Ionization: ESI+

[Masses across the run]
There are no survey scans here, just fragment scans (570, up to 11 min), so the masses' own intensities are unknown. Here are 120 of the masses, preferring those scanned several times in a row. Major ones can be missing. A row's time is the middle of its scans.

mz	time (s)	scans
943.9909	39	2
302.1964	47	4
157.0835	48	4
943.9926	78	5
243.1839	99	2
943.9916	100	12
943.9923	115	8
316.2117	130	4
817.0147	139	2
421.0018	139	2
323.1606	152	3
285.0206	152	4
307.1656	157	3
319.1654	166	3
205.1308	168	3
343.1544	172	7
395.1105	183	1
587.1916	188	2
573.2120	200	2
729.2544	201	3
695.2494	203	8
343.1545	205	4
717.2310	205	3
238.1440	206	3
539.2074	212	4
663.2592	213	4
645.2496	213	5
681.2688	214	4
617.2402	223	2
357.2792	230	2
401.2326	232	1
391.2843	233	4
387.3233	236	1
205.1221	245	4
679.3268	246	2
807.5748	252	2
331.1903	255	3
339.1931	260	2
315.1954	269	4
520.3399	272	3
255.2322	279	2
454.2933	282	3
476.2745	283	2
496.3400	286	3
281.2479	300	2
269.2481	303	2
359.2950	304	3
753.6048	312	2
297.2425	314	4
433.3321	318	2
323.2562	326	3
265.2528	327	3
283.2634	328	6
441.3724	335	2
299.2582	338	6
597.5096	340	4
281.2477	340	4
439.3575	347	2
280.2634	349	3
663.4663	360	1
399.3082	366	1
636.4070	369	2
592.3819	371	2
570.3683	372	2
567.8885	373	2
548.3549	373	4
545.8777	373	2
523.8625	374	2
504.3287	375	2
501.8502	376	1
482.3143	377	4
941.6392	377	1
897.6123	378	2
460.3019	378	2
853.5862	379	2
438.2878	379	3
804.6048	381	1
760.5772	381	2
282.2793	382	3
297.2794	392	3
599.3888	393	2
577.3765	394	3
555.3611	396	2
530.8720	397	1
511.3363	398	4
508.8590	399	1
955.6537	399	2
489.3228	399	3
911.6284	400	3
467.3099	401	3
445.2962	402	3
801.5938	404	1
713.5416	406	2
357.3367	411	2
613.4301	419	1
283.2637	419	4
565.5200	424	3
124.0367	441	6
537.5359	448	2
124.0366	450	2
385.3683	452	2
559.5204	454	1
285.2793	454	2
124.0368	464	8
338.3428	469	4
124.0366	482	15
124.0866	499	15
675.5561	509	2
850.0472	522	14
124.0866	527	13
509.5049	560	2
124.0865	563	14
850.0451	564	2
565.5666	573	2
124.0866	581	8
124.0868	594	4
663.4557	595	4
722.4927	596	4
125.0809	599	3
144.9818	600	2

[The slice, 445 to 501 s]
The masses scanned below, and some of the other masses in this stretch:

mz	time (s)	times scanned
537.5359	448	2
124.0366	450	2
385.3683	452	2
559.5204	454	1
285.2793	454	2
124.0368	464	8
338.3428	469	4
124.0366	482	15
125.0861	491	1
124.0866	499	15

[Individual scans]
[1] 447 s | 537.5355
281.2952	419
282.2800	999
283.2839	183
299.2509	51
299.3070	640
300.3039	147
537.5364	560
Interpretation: [M+H]+ of C34H68N2O2; a weak lead is N-[2-(hexadecanoylamino)ethyl]hexadecanamide, CCCCCCCCCCCCCCCC(=O)NCCNC(=O)CCCCCCCCCCCCCCC or something close to it. Confidence 0.66. Class: Fatty Acyls.
Peaks: 281.2952 C18H37N2+; 282.2800 C18H36NO+; 299.3070 C18H39N2O+; 537.5364 C34H69N2O2+ precursor

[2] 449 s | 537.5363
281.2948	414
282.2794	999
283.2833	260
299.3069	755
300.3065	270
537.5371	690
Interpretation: [M+H]+ of C34H68N2O2; a weak lead is N-[2-(hexadecanoylamino)ethyl]hexadecanamide, CCCCCCCCCCCCCCCC(=O)NCCNC(=O)CCCCCCCCCCCCCCC or something close to it. Confidence 0.63. Class: Fatty Acyls. This scan alone may not settle the call.
Peaks: 281.2948 C18H37N2+; 282.2794 C18H36NO+; 299.3069 C18H39N2O+; 537.5371 C34H69N2O2+ precursor

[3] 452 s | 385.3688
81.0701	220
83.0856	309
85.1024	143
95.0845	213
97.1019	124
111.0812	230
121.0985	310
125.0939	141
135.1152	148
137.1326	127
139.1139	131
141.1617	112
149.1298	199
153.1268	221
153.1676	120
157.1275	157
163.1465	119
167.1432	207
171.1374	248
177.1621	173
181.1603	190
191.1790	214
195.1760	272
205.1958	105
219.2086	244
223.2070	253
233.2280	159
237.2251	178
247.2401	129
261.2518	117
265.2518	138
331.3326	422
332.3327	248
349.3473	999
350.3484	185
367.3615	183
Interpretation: Best ion formula, uncertain: C24H49O3+. This scan alone may not settle the call.

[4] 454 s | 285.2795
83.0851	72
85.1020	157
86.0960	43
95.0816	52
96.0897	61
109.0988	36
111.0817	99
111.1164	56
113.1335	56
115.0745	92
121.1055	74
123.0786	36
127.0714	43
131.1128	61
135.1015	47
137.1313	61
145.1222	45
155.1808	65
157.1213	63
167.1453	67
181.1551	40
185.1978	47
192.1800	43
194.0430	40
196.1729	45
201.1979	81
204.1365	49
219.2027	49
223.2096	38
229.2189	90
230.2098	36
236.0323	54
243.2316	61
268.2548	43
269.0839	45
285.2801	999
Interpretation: Neutral losses: C3H6 to 243.2316. By mass alone: 111.1164 C8H15+, 85.1020 C6H13+, 83.0851 C6H11+. No formula scored well. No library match.

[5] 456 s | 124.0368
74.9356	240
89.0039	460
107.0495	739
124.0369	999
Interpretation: Best ion formula, uncertain: C4H7NNaO2+. This scan alone may not settle the call.

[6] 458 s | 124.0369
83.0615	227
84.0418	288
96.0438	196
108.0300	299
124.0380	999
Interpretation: Best ion formula, uncertain: C4H7NNaO2+.

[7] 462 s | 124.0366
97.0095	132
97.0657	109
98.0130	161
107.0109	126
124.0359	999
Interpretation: Best ion formula, uncertain: C4H7NNaO2+. This scan alone may not settle the call.

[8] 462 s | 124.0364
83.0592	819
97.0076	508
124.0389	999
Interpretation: Best ion formula, uncertain: C4H7NNaO2+. This scan alone may not settle the call.

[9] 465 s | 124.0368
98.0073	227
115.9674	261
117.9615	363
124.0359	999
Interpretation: Best ion formula, uncertain: C4H7NNaO2+. This scan alone may not settle the call.

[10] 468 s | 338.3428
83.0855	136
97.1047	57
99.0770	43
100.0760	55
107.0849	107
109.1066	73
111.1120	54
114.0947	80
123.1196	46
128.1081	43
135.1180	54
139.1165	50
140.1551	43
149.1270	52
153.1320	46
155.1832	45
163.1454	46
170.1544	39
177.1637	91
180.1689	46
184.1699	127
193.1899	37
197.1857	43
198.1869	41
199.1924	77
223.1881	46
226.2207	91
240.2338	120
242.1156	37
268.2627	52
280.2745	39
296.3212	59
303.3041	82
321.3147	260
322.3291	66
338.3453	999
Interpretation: Neutral losses: NH3 to 321.3147, H2O + NH3 to 303.3041. Candidate ion formulas, none certain: C22H44NO+, score 0.60. If right, neutral C22H43NO, [M+H]+. Assuming C22H44NO+: peaks explained: 321.3147 C22H41O+, 303.3041 C22H39+, 268.2627 C17H34NO+, 184.1699 C11H22NO+, 177.1637 C13H21+, 170.1544 C10H20NO+, 107.0849 C8H11+, 100.0760 C5H10NO+, 83.0855 C6H11+. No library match.

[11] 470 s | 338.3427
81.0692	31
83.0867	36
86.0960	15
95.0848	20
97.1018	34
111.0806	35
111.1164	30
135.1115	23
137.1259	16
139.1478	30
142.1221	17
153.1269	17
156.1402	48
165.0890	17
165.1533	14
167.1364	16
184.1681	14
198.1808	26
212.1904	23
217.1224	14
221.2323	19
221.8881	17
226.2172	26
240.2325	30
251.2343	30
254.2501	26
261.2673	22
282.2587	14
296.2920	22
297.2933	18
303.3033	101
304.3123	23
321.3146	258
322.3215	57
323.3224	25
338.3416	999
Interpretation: Tentatively the lipid FA 22:1 amide (C22H43NO, [M+H]+). Confidence 0.60.
Peaks: 81.0692 C6H9+; 86.0960 C5H12N+; 95.0848 C7H11+; 97.1018 C7H13+; 111.0806 C7H11O+; 111.1164 C8H15+; 139.1478 C10H19+; 142.1221 C8H16NO+; 153.1269 C10H17O+; 184.1681 C11H22NO+; 226.2172 C14H28NO+; 240.2325 C15H30NO+ (C7H14 lost); 303.3033 C22H39+ (H2O + NH3 lost); 321.3146 C22H41O+ (NH3 lost); 338.3416 C22H44NO+ precursor

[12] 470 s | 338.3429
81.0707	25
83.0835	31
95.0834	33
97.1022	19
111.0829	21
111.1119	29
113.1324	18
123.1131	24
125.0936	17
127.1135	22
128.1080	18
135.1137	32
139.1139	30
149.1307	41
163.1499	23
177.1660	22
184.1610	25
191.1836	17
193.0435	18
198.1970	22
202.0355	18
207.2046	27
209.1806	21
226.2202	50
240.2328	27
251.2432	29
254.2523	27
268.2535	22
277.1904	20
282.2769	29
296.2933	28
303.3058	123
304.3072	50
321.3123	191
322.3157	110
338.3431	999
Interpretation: The ion is C22H44NO+.

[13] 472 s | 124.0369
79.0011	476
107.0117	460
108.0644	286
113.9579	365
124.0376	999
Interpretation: Best ion formula, uncertain: C4H7NNaO2+. This scan alone may not settle the call.

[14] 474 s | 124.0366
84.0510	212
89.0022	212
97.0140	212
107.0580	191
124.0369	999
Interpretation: Best ion formula, uncertain: C4H7NNaO2+. This scan alone may not settle the call.

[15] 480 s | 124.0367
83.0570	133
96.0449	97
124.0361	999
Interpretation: Best ion formula, uncertain: C4H7NNaO2+. This scan alone may not settle the call.

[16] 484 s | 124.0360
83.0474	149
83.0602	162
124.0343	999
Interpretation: Best ion formula, uncertain: C4H7NNaO2+. This scan alone may not settle the call.

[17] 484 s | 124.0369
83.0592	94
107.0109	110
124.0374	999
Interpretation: Best ion formula, uncertain: C4H7NNaO2+. This scan alone may not settle the call. Confidence 0.59.
Peaks: 107.0109 C4H4NaO2+ (NH3 lost); 124.0374 C4H7NNaO2+ precursor

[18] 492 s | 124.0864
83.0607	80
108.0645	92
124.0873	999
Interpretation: The ion is C6H10N3+. This scan alone may not settle the call.

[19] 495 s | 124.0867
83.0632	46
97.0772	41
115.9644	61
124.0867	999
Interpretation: The ion is C6H10N3+. This scan alone may not settle the call.

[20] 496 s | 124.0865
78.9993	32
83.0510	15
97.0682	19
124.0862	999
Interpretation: The ion is C6H10N3+. This scan alone may not settle the call.

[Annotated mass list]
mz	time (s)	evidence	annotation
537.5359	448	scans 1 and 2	tentatively N-[2-(hexadecanoylamino)ethyl]hexadecanamide or an isomer, C34H68N2O2 [M+H]+, usually a lab contaminant
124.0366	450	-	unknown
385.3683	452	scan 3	tentatively C24H49O3+
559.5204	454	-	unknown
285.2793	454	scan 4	unknown
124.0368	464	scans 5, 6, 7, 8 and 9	tentatively C4H7NNaO2+
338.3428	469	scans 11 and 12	tentatively FA 22:1 amide, C22H43NO [M+H]+, usually a lab contaminant
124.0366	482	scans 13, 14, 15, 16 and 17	tentatively C4H7NNaO2+
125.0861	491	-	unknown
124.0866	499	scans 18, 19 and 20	probably C6H10N3+